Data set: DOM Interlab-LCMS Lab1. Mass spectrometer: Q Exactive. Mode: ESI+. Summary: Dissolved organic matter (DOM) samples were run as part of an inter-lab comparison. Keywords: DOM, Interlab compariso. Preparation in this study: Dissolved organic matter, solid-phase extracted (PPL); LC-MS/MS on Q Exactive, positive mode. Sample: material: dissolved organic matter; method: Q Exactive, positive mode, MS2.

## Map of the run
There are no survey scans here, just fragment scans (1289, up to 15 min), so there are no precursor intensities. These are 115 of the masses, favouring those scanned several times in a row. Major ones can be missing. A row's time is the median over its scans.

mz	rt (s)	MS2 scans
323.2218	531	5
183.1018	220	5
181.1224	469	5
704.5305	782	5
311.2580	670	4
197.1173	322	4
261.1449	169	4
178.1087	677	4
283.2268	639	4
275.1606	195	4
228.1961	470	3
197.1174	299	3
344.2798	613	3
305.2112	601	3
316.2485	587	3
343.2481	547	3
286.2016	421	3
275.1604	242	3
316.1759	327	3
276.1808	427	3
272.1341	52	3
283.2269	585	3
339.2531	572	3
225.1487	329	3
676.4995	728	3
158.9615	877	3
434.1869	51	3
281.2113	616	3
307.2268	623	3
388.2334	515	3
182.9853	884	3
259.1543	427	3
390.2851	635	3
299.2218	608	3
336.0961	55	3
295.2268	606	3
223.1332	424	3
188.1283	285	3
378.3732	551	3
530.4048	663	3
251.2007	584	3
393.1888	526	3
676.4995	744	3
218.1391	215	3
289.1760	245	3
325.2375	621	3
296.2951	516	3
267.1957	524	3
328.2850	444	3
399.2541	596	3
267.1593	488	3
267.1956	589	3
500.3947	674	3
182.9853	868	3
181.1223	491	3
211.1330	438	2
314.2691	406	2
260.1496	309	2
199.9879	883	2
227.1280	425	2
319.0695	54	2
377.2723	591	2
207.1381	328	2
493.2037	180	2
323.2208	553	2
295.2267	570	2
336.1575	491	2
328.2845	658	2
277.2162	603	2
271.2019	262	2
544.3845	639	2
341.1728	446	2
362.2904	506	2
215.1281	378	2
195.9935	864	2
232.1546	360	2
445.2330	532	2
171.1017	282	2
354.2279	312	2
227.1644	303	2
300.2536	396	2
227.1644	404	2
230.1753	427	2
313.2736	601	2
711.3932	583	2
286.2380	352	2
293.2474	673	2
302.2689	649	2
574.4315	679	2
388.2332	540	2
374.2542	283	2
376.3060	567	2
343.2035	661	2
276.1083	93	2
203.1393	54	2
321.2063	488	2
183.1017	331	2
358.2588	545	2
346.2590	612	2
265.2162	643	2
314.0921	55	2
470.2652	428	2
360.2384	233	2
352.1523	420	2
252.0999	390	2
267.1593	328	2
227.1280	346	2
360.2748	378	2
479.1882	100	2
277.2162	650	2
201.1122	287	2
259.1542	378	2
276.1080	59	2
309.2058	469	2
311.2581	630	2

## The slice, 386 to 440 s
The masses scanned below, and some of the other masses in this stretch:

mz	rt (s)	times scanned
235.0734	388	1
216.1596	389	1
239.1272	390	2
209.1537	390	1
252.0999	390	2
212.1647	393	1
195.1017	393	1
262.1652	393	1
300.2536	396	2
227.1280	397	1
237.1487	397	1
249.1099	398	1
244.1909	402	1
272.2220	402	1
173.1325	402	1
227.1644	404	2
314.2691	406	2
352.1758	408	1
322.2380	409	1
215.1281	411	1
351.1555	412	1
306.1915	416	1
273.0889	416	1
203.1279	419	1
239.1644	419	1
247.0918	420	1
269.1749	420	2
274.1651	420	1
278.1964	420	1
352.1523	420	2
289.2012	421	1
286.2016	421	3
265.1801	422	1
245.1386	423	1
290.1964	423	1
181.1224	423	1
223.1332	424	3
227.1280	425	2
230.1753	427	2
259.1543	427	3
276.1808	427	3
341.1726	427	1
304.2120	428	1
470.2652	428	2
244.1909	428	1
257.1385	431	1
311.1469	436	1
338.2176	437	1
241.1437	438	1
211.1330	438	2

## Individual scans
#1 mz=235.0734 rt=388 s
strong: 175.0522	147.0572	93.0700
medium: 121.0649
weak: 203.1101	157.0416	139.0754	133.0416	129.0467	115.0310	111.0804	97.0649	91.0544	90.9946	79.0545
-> Ion formula probably C10H16ClO4+. Estimated probability 0.84.
Peak assignments: m/z 79.0545 C6H7+ (C4H9ClO4 lost) | m/z 90.9946 C3H4ClO+ (C7H12O3 lost) | m/z 93.0700 C7H9+ (C3H7ClO4 lost) | m/z 97.0649 C6H9O+ (C4H7ClO3 lost) | m/z 115.0310 C6H8Cl+ (C4H8O4 lost) | m/z 121.0649 C8H9O+ | m/z 133.0416 C6H10ClO+ (C4H6O3 lost) | m/z 139.0754 C8H11O2+ (C2H5ClO2 lost) | m/z 147.0572 C7H12ClO+ (C3H4O3 lost) | m/z 157.0416 C8H10ClO+ (C2H6O3 lost) | m/z 175.0522 C8H12ClO2+ (C2H4O2 lost)

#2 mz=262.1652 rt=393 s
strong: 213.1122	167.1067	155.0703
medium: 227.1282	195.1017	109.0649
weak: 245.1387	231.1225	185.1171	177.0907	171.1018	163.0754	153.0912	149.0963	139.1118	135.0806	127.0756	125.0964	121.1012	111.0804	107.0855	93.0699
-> Likely formula C12H20O5 ([M+NH4]+, ion C12H24NO5+). Estimated probability 0.98.
Peak assignments: m/z 93.0699 C7H9+ | m/z 107.0855 C8H11+ | m/z 109.0649 C7H9O+ | m/z 111.0804 C7H11O+ (C5H13NO4 lost) | m/z 127.0756 C7H11O2+ (C5H13NO3 lost) | m/z 139.1118 C9H15O+ (C3H9NO4 lost) | m/z 149.0963 C10H13O+ | m/z 153.0912 C9H13O2+ | m/z 163.0754 C10H11O2+ | m/z 167.1067 C10H15O2+ | m/z 171.1018 C9H15O3+ (C3H9NO2 lost) | m/z 195.1017 C11H15O3+ | m/z 213.1122 C11H17O4+ | m/z 227.1282 C12H19O4+ (H2O + NH3 lost) | m/z 231.1225 C11H19O5+ (CH5N lost)

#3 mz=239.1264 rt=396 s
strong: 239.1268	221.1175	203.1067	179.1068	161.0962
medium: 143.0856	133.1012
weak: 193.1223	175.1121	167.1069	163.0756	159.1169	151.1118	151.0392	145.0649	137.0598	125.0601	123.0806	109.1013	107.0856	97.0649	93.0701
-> Ion formula probably C11H20NaO4+. Another ion of the same compound would help confirm this. Estimated probability 0.58.
Peak assignments: m/z 93.0701 C7H9+ | m/z 97.0649 C6H9O+ (C5H11NaO3 lost) | m/z 107.0856 C8H11+ | m/z 109.1013 C8H13+ (C3H7NaO4 lost) | m/z 123.0806 C8H11O+ | m/z 125.0601 C7H9O2+ | m/z 133.1012 C10H13+ | m/z 137.0598 C8H9O2+ | m/z 143.0856 C11H11+ | m/z 151.1118 C10H15O+ | m/z 161.0962 C11H13O+ | m/z 167.1069 C10H15O2+ | m/z 179.1068 C11H15O2+ | m/z 239.1268 C11H20NaO4+ (precursor)

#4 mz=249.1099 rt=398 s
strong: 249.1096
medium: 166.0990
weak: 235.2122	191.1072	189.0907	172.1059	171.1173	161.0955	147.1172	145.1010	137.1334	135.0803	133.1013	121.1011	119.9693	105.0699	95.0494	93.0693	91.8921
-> Likely formula C12H18O4 ([M+Na]+, ion C12H18NaO4+). Another ion of the same compound would help confirm this. Estimated probability 0.80.
Peak assignments: m/z 93.0693 C7H9+ (C5H9NaO4 lost) | m/z 95.0494 C6H7O+ (C6H11NaO3 lost) | m/z 105.0699 C8H9+ (C4H9NaO4 lost) | m/z 133.1013 C10H13+ (C2H5NaO4 lost) | m/z 135.0803 C9H11O+ (C3H7NaO3 lost) | m/z 137.1334 C10H17+ (C2HNaO4 lost) | m/z 145.1010 C11H13+ | m/z 147.1172 C11H15+ (CH3NaO4 lost) | m/z 161.0955 C11H13O+ | m/z 166.0990 C10H14O2+• | m/z 189.0907 C12H13O2+ | m/z 191.1072 C12H15O2+ | m/z 249.1096 C12H18NaO4+ (precursor)

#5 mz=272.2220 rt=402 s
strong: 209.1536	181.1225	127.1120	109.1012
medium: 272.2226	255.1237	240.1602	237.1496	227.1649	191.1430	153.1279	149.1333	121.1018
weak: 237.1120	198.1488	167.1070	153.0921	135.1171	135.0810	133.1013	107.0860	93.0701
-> Likely formula C15H26O3 ([M+NH4]+, ion C15H30NO3+). Estimated probability 0.85.
Peak assignments: m/z 93.0701 C7H9+ | m/z 107.0860 C8H11+ | m/z 109.1012 C8H13+ (C7H17NO3 lost) | m/z 127.1120 C8H15O+ (C7H15NO2 lost) | m/z 133.1013 C10H13+ | m/z 135.0810 C9H11O+ | m/z 135.1171 C10H15+ | m/z 149.1333 C11H17+ | m/z 153.1279 C10H17O+ (C5H13NO2 lost) | m/z 191.1430 C13H19O+ | m/z 198.1488 C11H20NO2+ (C4H10O lost) | m/z 209.1536 C13H21O2+ | m/z 227.1649 C13H23O3+ (C2H7N lost) | m/z 272.2226 C15H30NO3+ (precursor)

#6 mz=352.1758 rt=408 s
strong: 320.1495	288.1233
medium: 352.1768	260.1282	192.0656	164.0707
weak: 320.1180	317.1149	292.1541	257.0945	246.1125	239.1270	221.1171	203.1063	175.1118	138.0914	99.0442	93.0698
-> Likely formula C18H25NO6 ([M+H]+, ion C18H26NO6+). Estimated probability 0.86.
Peak assignments: m/z 99.0442 C5H7O2+ | m/z 164.0707 C9H10NO2+ (C9H16O4 lost) | m/z 192.0656 C10H10NO3+ (C8H16O3 lost) | m/z 203.1063 C13H15O2+ (C5H11NO4 lost) | m/z 221.1171 C13H17O3+ (C5H9NO3 lost) | m/z 260.1282 C15H18NO3+ (C3H8O3 lost) | m/z 288.1233 C16H18NO4+ | m/z 320.1495 C17H22NO5+ (CH4O lost) | m/z 352.1768 C18H26NO6+ (precursor)

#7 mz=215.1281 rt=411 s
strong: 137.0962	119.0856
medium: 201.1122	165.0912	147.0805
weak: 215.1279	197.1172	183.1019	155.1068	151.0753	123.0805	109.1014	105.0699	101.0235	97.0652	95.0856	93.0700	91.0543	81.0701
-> Likely formula C11H18O4 ([M+H]+, ion C11H19O4+). Estimated probability 0.99.
Chance of each structure for C11H18O4 [M+H]+: 3-cyclohexyl-4-methoxy-4-oxobutanoic acid, COC(=O)C(CC(=O)O)C1CCCCC1, p=0.08 | 2-(cyclohexylmethyl)-3-methoxy-3-oxopropanoic acid, COC(=O)C(CC1CCCCC1)C(=O)O, p=0.04 | other, p=0.88
Peak assignments: m/z 91.0543 C7H7+ | m/z 93.0700 C7H9+ (C4H10O4 lost) | m/z 95.0856 C7H11+ (C4H8O4 lost) | m/z 97.0652 C6H9O+ (C5H10O3 lost) | m/z 101.0235 C4H5O3+ (C7H14O lost) | m/z 109.1014 C8H13+ (C3H6O4 lost) | m/z 119.0856 C9H11+ | m/z 123.0805 C8H11O+ (C3H8O3 lost) | m/z 137.0962 C9H13O+ (C2H6O3 lost) | m/z 147.0805 C10H11O+ | m/z 151.0753 C9H11O2+ | m/z 155.1068 C9H15O2+ (C2H4O2 lost) | m/z 165.0912 C10H13O2+ | m/z 183.1019 C10H15O3+ (CH4O lost) | m/z 197.1172 C11H17O3+ (H2O lost) | m/z 201.1122 C10H17O4+ (CH2 lost) | m/z 215.1279 C11H19O4+ (precursor)

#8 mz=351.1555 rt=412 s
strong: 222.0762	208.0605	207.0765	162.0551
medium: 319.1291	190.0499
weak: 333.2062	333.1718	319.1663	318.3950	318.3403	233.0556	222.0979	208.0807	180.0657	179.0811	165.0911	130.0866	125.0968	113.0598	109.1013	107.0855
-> Ion formula probably C17H23N2O6+. Estimated probability 0.84.
Peak assignments: m/z 109.1013 C8H13+ | m/z 162.0551 C9H8NO2+ (C8H15NO4 lost) | m/z 180.0657 C9H10NO3+ (C8H13NO3 lost) | m/z 190.0499 C10H8NO3+ (C7H15NO3 lost) | m/z 207.0765 C10H11N2O3+ (C7H12O3 lost) | m/z 208.0605 C10H10NO4+ (C7H13NO2 lost) | m/z 222.0762 C11H12NO4+ (C6H11NO2 lost) | m/z 233.0556 C11H9N2O4+ (C6H14O2 lost) | m/z 319.1291 C16H19N2O5+ (CH4O lost)

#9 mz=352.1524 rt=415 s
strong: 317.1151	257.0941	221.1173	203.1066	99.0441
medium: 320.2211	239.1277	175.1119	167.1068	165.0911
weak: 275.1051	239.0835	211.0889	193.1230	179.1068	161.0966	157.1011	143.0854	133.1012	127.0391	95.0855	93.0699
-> Ion formula probably C15H27ClNO6+. Estimated probability 0.82.
Peak assignments: m/z 93.0699 C7H9+ | m/z 95.0855 C7H11+ | m/z 99.0441 C5H7O2+ | m/z 127.0391 C6H7O3+ | m/z 133.1012 C10H13+ | m/z 143.0854 C11H11+ | m/z 157.1011 C12H13+ | m/z 161.0966 C11H13O+ | m/z 165.0911 C10H13O2+ | m/z 167.1068 C10H15O2+ (C5H12ClNO4 lost) | m/z 175.1119 C12H15O+ | m/z 179.1068 C11H15O2+ | m/z 193.1230 C12H17O2+ | m/z 203.1066 C13H15O2+ | m/z 211.0889 C12H16ClO+ | m/z 221.1173 C13H17O3+ | m/z 239.0835 C13H16ClO2+ | m/z 239.1277 C13H19O4+ | m/z 257.0941 C13H18ClO3+ | m/z 275.1051 C13H20ClO4+ (C2H7NO2 lost) | m/z 317.1151 C15H22ClO5+ (H2O + NH3 lost)

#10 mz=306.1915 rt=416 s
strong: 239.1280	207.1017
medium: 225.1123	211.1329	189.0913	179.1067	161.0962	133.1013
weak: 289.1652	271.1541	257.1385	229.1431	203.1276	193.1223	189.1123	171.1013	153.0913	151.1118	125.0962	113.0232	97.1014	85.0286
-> Likely formula C14H24O6 ([M+NH4]+, ion C14H28NO6+). Estimated probability 0.99.
Peak assignments: m/z 85.0286 C4H5O2+ | m/z 97.1014 C7H13+ | m/z 113.0232 C5H5O3+ | m/z 125.0962 C8H13O+ (C6H15NO5 lost) | m/z 133.1013 C10H13+ | m/z 151.1118 C10H15O+ | m/z 153.0913 C9H13O2+ | m/z 161.0962 C11H13O+ | m/z 171.1013 C9H15O3+ (C5H13NO3 lost) | m/z 179.1067 C11H15O2+ | m/z 189.0913 C12H13O2+ | m/z 189.1123 C9H17O4+ (C5H11NO2 lost) | m/z 193.1223 C12H17O2+ | m/z 203.1276 C10H19O4+ (C4H9NO2 lost) | m/z 207.1017 C12H15O3+ | m/z 211.1329 C12H19O3+ | m/z 225.1123 C12H17O4+ | m/z 229.1431 C12H21O4+ (C2H7NO2 lost) | m/z 239.1280 C13H19O4+ | m/z 257.1385 C13H21O5+ | m/z 271.1541 C14H23O5+ (H2O + NH3 lost) | m/z 289.1652 C14H25O6+ (NH3 lost)

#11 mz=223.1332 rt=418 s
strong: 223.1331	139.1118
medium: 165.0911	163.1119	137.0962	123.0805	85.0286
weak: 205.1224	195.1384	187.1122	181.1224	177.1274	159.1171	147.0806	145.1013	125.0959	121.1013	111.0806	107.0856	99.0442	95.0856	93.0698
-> Composition C13H19O3+; not identified further. Estimated probability 1.00.
Peak assignments: m/z 85.0286 C4H5O2+ (C9H14O lost) | m/z 93.0698 C7H9+ (C6H10O3 lost) | m/z 95.0856 C7H11+ (C6H8O3 lost) | m/z 99.0442 C5H7O2+ (C8H12O lost) | m/z 107.0856 C8H11+ (C5H8O3 lost) | m/z 111.0806 C7H11O+ (C6H8O2 lost) | m/z 123.0805 C8H11O+ (C5H8O2 lost) | m/z 125.0959 C8H13O+ (C5H6O2 lost) | m/z 137.0962 C9H13O+ (C4H6O2 lost) | m/z 139.1118 C9H15O+ (C4H4O2 lost) | m/z 145.1013 C11H13+ (C2H6O3 lost) | m/z 147.0806 C10H11O+ (C3H8O2 lost) | m/z 159.1171 C12H15+ (CH2O2 + H2O lost) | m/z 163.1119 C11H15O+ (C2H4O2 lost) | m/z 165.0911 C10H13O2+ (C3H6O lost) | m/z 177.1274 C12H17O+ (CH2O2 lost) | m/z 181.1224 C11H17O2+ (C2H2O lost) | m/z 187.1122 C13H15O+ (2 H2O lost) | m/z 195.1384 C12H19O2+ (CO lost) | m/z 205.1224 C13H17O2+ (H2O lost) | m/z 223.1331 C13H19O3+ (precursor)

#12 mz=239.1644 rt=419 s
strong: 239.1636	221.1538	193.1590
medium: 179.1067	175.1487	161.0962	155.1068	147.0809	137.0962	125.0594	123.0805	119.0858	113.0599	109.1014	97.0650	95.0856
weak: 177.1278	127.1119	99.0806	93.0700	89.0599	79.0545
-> Composition C14H23O3+; not identified further. Estimated probability 1.00.
Peak assignments: m/z 79.0545 C6H7+ (C8H16O3 lost) | m/z 93.0700 C7H9+ (C7H14O3 lost) | m/z 95.0856 C7H11+ (C7H12O3 lost) | m/z 97.0650 C6H9O+ (C8H14O2 lost) | m/z 99.0806 C6H11O+ (C8H12O2 lost) | m/z 109.1014 C8H13+ (C6H10O3 lost) | m/z 113.0599 C6H9O2+ (C8H14O lost) | m/z 119.0858 C9H11+ (C5H12O3 lost) | m/z 123.0805 C8H11O+ (C6H12O2 lost) | m/z 125.0594 C7H9O2+ (C7H14O lost) | m/z 127.1119 C8H15O+ (C6H8O2 lost) | m/z 137.0962 C9H13O+ (C5H10O2 lost) | m/z 155.1068 C9H15O2+ (C5H8O lost) | m/z 161.0962 C11H13O+ | m/z 175.1487 C13H19+ (CH2O2 + H2O lost) | m/z 177.1278 C12H17O+ (C2H6O2 lost) | m/z 179.1067 C11H15O2+ (C3H8O lost) | m/z 193.1590 C13H21O+ (CH2O2 lost) | m/z 221.1538 C14H21O2+ (H2O lost) | m/z 239.1636 C14H23O3+ (precursor)

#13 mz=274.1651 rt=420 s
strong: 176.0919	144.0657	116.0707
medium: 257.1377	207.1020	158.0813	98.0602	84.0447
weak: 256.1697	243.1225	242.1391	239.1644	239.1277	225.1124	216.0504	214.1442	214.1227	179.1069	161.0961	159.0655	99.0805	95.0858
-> Composition C13H24NO5+; not identified further. Estimated probability 1.00.
Peak assignments: m/z 84.0447 C4H6NO+ (C9H18O4 lost) | m/z 98.0602 C5H8NO+ (C8H16O4 lost) | m/z 99.0805 C6H11O+ (C7H13NO4 lost) | m/z 116.0707 C5H10NO2+ (C8H14O3 lost) | m/z 144.0657 C6H10NO3+ (C7H14O2 lost) | m/z 158.0813 C7H12NO3+ (C6H12O2 lost) | m/z 159.0655 C7H11O4+ (C6H13NO lost) | m/z 161.0961 C11H13O+ | m/z 176.0919 C7H14NO4+ (C6H10O lost) | m/z 179.1069 C11H15O2+ | m/z 207.1020 C12H15O3+ | m/z 214.1442 C11H20NO3+ (C2H4O2 lost) | m/z 225.1124 C12H17O4+ | m/z 239.1277 C13H19O4+ (H2O + NH3 lost) | m/z 242.1391 C12H20NO4+ (CH4O lost) | m/z 243.1225 C12H19O5+ (CH5N lost) | m/z 257.1377 C13H21O5+ (NH3 lost)

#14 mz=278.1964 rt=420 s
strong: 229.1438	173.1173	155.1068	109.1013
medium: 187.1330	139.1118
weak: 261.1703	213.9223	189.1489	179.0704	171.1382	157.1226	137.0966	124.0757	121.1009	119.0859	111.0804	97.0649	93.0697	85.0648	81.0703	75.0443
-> Likely formula C13H24O5 ([M+NH4]+, ion C13H28NO5+). Estimated probability 0.96.
Peak assignments: m/z 75.0443 C3H7O2+ | m/z 81.0703 C6H9+ | m/z 97.0649 C6H9O+ | m/z 109.1013 C8H13+ | m/z 111.0804 C7H11O+ | m/z 119.0859 C9H11+ | m/z 137.0966 C9H13O+ | m/z 139.1118 C9H15O+ | m/z 157.1226 C9H17O2+ (C4H11NO3 lost) | m/z 171.1382 C10H19O2+ (C3H9NO3 lost) | m/z 173.1173 C9H17O3+ (C4H11NO2 lost) | m/z 187.1330 C10H19O3+ (C3H9NO2 lost) | m/z 189.1489 C10H21O3+ (C3H7NO2 lost) | m/z 229.1438 C12H21O4+ | m/z 261.1703 C13H25O5+ (NH3 lost)

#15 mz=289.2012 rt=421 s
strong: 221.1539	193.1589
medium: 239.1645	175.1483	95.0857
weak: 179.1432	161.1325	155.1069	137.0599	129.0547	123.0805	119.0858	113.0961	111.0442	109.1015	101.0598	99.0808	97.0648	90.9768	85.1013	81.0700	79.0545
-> Likely formula C15H28O5 ([M+H]+, ion C15H29O5+). Estimated probability 1.00.
Peak assignments: m/z 79.0545 C6H7+ | m/z 81.0700 C6H9+ | m/z 85.1013 C6H13+ | m/z 95.0857 C7H11+ (C8H18O5 lost) | m/z 97.0648 C6H9O+ (C9H20O4 lost) | m/z 99.0808 C6H11O+ (C9H18O4 lost) | m/z 101.0598 C5H9O2+ (C10H20O3 lost) | m/z 109.1015 C8H13+ (C7H16O5 lost) | m/z 111.0442 C6H7O2+ | m/z 113.0961 C7H13O+ (C8H16O4 lost) | m/z 119.0858 C9H11+ | m/z 123.0805 C8H11O+ | m/z 129.0547 C6H9O3+ (C9H20O2 lost) | m/z 137.0599 C8H9O2+ | m/z 155.1069 C9H15O2+ (C6H14O3 lost) | m/z 161.1325 C12H17+ | m/z 175.1483 C13H19+ | m/z 179.1432 C12H19O+ | m/z 193.1589 C13H21O+ | m/z 221.1539 C14H21O2+ | m/z 239.1645 C14H23O3+

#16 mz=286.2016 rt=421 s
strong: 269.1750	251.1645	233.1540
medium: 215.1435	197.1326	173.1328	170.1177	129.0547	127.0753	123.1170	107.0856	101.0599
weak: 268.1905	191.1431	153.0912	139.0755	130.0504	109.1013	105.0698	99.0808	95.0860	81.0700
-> Composition C15H28NO4+; not identified further. Estimated probability 1.00.
Peak assignments: m/z 81.0700 C6H9+ | m/z 95.0860 C7H11+ (C8H17NO4 lost) | m/z 99.0808 C6H11O+ (C9H17NO3 lost) | m/z 101.0599 C5H9O2+ (C10H19NO2 lost) | m/z 105.0698 C8H9+ | m/z 107.0856 C8H11+ (C7H17NO4 lost) | m/z 109.1013 C8H13+ (C7H15NO4 lost) | m/z 123.1170 C9H15+ (C6H13NO4 lost) | m/z 127.0753 C7H11O2+ (C8H17NO2 lost) | m/z 129.0547 C6H9O3+ (C9H19NO lost) | m/z 139.0755 C8H11O2+ (C7H17NO2 lost) | m/z 153.0912 C9H13O2+ (C6H15NO2 lost) | m/z 170.1177 C9H16NO2+ (C6H12O2 lost) | m/z 173.1328 C13H17+ | m/z 191.1431 C13H19O+ | m/z 197.1326 C15H17+ | m/z 215.1435 C15H19O+ | m/z 233.1540 C15H21O2+ (2 H2O + NH3 lost) | m/z 251.1645 C15H23O3+ (H2O + NH3 lost) | m/z 268.1905 C15H26NO3+ (H2O lost) | m/z 269.1750 C15H25O4+ (NH3 lost)

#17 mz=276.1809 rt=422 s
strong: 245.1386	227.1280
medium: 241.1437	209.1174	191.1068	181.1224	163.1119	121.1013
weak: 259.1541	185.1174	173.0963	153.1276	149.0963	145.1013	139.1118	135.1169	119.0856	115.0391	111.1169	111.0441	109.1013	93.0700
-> Likely formula C13H22O5 ([M+NH4]+, ion C13H26NO5+). Estimated probability 0.97.
Peak assignments: m/z 93.0700 C7H9+ | m/z 109.1013 C8H13+ (C5H13NO5 lost) | m/z 111.0441 C6H7O2+ | m/z 115.0391 C5H7O3+ (C8H19NO2 lost) | m/z 135.1169 C10H15+ | m/z 139.1118 C9H15O+ (C4H11NO4 lost) | m/z 145.1013 C11H13+ | m/z 149.0963 C10H13O+ | m/z 153.1276 C10H17O+ (C3H9NO4 lost) | m/z 163.1119 C11H15O+ | m/z 173.0963 C12H13O+ | m/z 181.1224 C11H17O2+ | m/z 185.1174 C10H17O3+ (C3H9NO2 lost) | m/z 191.1068 C12H15O2+ | m/z 209.1174 C12H17O3+ | m/z 227.1280 C12H19O4+ | m/z 241.1437 C13H21O4+ (H2O + NH3 lost) | m/z 245.1386 C12H21O5+ (CH5N lost) | m/z 259.1541 C13H23O5+ (NH3 lost)

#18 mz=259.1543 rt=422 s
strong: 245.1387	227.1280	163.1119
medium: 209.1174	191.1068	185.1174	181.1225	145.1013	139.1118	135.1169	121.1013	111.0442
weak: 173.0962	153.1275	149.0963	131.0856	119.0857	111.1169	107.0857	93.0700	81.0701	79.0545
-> Comes out with scan 17, and together they fit one molecule, C13H22O5, as [M+NH4]+ there and [M+H]+ here. That would make the ion C13H23O5+.
Peak assignments: m/z 79.0545 C6H7+ (C7H16O5 lost) | m/z 81.0701 C6H9+ (C7H14O5 lost) | m/z 93.0700 C7H9+ (C6H14O5 lost) | m/z 107.0857 C8H11+ (C5H12O5 lost) | m/z 111.0442 C6H7O2+ (C7H16O3 lost) | m/z 111.1169 C8H15+ (C5H8O5 lost) | m/z 119.0857 C9H11+ | m/z 131.0856 C10H11+ | m/z 135.1169 C10H15+ (C3H8O5 lost) | m/z 139.1118 C9H15O+ (C4H8O4 lost) | m/z 145.1013 C11H13+ | m/z 149.0963 C10H13O+ | m/z 153.1275 C10H17O+ (C3H6O4 lost) | m/z 163.1119 C11H15O+ | m/z 173.0962 C12H13O+ | m/z 181.1225 C11H17O2+ (C2H6O3 lost) | m/z 185.1174 C10H17O3+ (C3H6O2 lost) | m/z 191.1068 C12H15O2+ | m/z 209.1174 C12H17O3+ | m/z 227.1280 C12H19O4+ (CH4O lost) | m/z 245.1387 C12H21O5+ (CH2 lost)

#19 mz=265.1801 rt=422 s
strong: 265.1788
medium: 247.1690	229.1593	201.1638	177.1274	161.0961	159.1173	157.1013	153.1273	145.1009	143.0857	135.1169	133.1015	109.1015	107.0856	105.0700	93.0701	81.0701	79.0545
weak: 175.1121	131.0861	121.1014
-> Composition C16H25O3+; not identified further. Estimated probability 1.00.
Peak assignments: m/z 79.0545 C6H7+ (C10H18O3 lost) | m/z 81.0701 C6H9+ (C10H16O3 lost) | m/z 93.0701 C7H9+ (C9H16O3 lost) | m/z 105.0700 C8H9+ (C8H16O3 lost) | m/z 107.0856 C8H11+ (C8H14O3 lost) | m/z 109.1015 C8H13+ (C8H12O3 lost) | m/z 131.0861 C10H11+ (C6H14O3 lost) | m/z 133.1015 C10H13+ (C6H12O3 lost) | m/z 135.1169 C10H15+ (C6H10O3 lost) | m/z 143.0857 C11H11+ | m/z 145.1009 C11H13+ (C5H12O3 lost) | m/z 153.1273 C10H17O+ (C6H8O2 lost) | m/z 159.1173 C12H15+ (C4H10O3 lost) | m/z 161.0961 C11H13O+ (C5H12O2 lost) | m/z 175.1121 C12H15O+ (C4H10O2 lost) | m/z 177.1274 C12H17O+ (C4H8O2 lost) | m/z 201.1638 C15H21+ (CH2O2 + H2O lost) | m/z 229.1593 C16H21O+ (2 H2O lost) | m/z 247.1690 C16H23O2+ (H2O lost) | m/z 265.1788 C16H25O3+ (precursor)

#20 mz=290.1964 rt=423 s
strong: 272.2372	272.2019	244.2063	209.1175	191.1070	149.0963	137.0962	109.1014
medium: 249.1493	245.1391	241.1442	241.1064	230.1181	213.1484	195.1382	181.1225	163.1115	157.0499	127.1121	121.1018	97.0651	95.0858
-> Likely formula C14H24O5 ([M+NH4]+, ion C14H28NO5+). Estimated probability 0.99.
Peak assignments: m/z 95.0858 C7H11+ (C7H17NO5 lost) | m/z 97.0651 C6H9O+ (C8H19NO4 lost) | m/z 109.1014 C8H13+ (C6H15NO5 lost) | m/z 127.1121 C8H15O+ (C6H13NO4 lost) | m/z 137.0962 C9H13O+ | m/z 149.0963 C10H13O+ | m/z 157.0499 C7H9O4+ | m/z 163.1115 C11H15O+ | m/z 181.1225 C11H17O2+ | m/z 191.1070 C12H15O2+ | m/z 195.1382 C12H19O2+ | m/z 209.1175 C12H17O3+ | m/z 213.1484 C12H21O3+ (C2H7NO2 lost) | m/z 241.1442 C13H21O4+ | m/z 245.1391 C12H21O5+ (C2H7N lost)

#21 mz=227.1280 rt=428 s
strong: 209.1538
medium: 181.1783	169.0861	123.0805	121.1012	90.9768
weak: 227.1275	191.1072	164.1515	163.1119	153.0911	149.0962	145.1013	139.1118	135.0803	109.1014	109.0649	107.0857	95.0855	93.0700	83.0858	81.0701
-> Likely formula C12H18O4 ([M+H]+, ion C12H19O4+). Much of the strong signal is not assigned to this ion.

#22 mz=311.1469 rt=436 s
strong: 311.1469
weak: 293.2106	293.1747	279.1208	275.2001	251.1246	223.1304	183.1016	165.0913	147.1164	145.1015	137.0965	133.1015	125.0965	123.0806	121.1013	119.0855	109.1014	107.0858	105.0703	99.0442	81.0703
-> Likely formula C14H24O6 ([M+Na]+, ion C14H24NaO6+). Estimated probability 0.85.
Peak assignments: m/z 81.0703 C6H9+ | m/z 99.0442 C5H7O2+ | m/z 105.0703 C8H9+ | m/z 107.0858 C8H11+ | m/z 109.1014 C8H13+ | m/z 119.0855 C9H11+ | m/z 123.0806 C8H11O+ (C6H13NaO5 lost) | m/z 125.0965 C8H13O+ (C6H11NaO5 lost) | m/z 133.1015 C10H13+ | m/z 137.0965 C9H13O+ (C5H11NaO5 lost) | m/z 145.1015 C11H13+ | m/z 147.1164 C11H15+ | m/z 165.0913 C10H13O2+ | m/z 183.1016 C10H15O3+ (C4H9NaO3 lost) | m/z 223.1304 C11H20NaO3+ (C3H4O3 lost) | m/z 279.1208 C13H20NaO5+ (CH4O lost) | m/z 311.1469 C14H24NaO6+ (precursor)

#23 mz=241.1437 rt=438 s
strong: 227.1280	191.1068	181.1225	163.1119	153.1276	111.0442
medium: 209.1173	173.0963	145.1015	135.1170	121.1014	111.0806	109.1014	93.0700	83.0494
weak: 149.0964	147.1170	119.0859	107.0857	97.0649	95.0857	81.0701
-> Likely formula C13H20O4 ([M+H]+, ion C13H21O4+). Estimated probability 0.72.
Chance of each structure for C13H20O4 [M+H]+: methyl 7-(3-hydroxy-5-oxocyclopenten-1-yl)heptanoate, COC(=O)CCCCCCC1=CC(O)CC1=O, p=0.09 | methyl 7-(2,5-dioxocyclopentyl)heptanoate, COC(=O)CCCCCCC1C(=O)CCC1=O, p=0.09 | methyl 7-(2-methyl-5-oxo-2H-furan-4-yl)heptanoate, COC(=O)CCCCCCC1=CC(C)OC1=O, p=0.04 | methyl 7-(4-hydroxy-5-oxocyclopenten-1-yl)heptanoate, COC(=O)CCCCCCC1=CCC(O)C1=O, p=0.04 | other, p=0.74
Peak assignments: m/z 81.0701 C6H9+ (C7H12O4 lost) | m/z 83.0494 C5H7O+ (C8H14O3 lost) | m/z 93.0700 C7H9+ (C6H12O4 lost) | m/z 95.0857 C7H11+ (C6H10O4 lost) | m/z 97.0649 C6H9O+ (C7H12O3 lost) | m/z 107.0857 C8H11+ (C5H10O4 lost) | m/z 109.1014 C8H13+ (C5H8O4 lost) | m/z 111.0442 C6H7O2+ (C7H14O2 lost) | m/z 111.0806 C7H11O+ (C6H10O3 lost) | m/z 119.0859 C9H11+ (C4H10O4 lost) | m/z 135.1170 C10H15+ (C3H6O4 lost) | m/z 145.1015 C11H13+ | m/z 147.1170 C11H15+ (C2H6O4 lost) | m/z 149.0964 C10H13O+ (C3H8O3 lost) | m/z 153.1276 C10H17O+ (C3H4O3 lost) | m/z 163.1119 C11H15O+ (C2H6O3 lost) | m/z 173.0963 C12H13O+ | m/z 181.1225 C11H17O2+ (C2H4O2 lost) | m/z 191.1068 C12H15O2+ | m/z 209.1173 C12H17O3+ (CH4O lost) | m/z 227.1280 C12H19O4+ (CH2 lost)

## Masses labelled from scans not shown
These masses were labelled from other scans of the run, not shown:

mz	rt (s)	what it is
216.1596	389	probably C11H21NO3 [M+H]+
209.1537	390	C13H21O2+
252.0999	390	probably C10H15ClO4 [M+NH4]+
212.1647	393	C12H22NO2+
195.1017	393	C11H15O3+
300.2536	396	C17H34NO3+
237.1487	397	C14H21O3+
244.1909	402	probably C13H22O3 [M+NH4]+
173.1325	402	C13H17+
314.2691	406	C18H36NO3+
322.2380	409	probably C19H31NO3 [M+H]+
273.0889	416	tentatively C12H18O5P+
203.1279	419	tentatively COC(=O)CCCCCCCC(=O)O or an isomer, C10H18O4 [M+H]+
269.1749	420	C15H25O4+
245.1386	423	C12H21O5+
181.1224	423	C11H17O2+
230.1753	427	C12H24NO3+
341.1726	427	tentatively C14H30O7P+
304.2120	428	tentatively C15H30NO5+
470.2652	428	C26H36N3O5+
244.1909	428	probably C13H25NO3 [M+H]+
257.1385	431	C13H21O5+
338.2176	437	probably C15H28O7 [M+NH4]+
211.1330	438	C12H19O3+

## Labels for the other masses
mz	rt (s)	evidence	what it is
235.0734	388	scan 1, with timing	probably [M+H]+ of the molecule that gives 252.0999 (C10H15ClO4)
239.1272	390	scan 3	tentatively C11H20NaO4+
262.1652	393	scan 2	probably C12H20O5 [M+NH4]+
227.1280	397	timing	probably [M+H]+ of the molecule that gives 249.1099 (C12H18O4)
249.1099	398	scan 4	probably C12H18O4 [M+Na]+
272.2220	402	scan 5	probably C15H26O3 [M+NH4]+
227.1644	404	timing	probably [M+H]+ of the molecule that gives 244.1909 (C13H22O3)
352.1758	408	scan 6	probably C18H25NO6 [M+H]+
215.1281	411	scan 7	probably C11H18O4 [M+H]+
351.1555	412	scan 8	tentatively C17H23N2O6+
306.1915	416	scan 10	probably C14H24O6 [M+NH4]+
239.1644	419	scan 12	C14H23O3+
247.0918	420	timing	probably [M+2Na-H]+ of the molecule that gives 203.1279 (tentatively COC(=O)CCCCCCCC(=O)O or an isomer)
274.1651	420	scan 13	C13H24NO5+
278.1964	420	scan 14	probably C13H24O5 [M+NH4]+
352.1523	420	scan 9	tentatively C15H27ClNO6+
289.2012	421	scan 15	probably C15H28O5 [M+H]+
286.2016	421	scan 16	C15H28NO4+
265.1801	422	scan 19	C16H25O3+
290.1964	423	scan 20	probably C14H24O5 [M+NH4]+
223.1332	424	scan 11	C13H19O3+
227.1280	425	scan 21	probably C12H18O4 [M+H]+ (the spectrum may be mixed)
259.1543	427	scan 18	probably C13H22O5 [M+H]+
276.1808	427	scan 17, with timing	probably [M+NH4]+ of the molecule that gives 259.1543 (C13H22O5)
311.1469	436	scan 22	probably C14H24O6 [M+Na]+
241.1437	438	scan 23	probably C13H20O4 [M+H]+

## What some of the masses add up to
- At 390 s, 2 masses probably come from one molecule, C10H15ClO4: 252.0999 [M+NH4]+ and 235.0734 [M+H]+.
- At 398 s, 2 masses probably come from one molecule, C12H18O4: 249.1099 [M+Na]+ and 227.1280 [M+H]+.
- At 402 s, 2 masses probably come from one molecule, C13H22O3: 244.1909 [M+NH4]+ and 227.1644 [M+H]+.
- At 419 s, 2 masses probably come from one molecule, tentatively COC(=O)CCCCCCCC(=O)O or an isomer (C10H18O4): 203.1279 [M+H]+ and 247.0918 [M+2Na-H]+.
- At 427 s, 2 masses probably come from one molecule, C13H22O5: 259.1543 [M+H]+ and 276.1808 [M+NH4]+.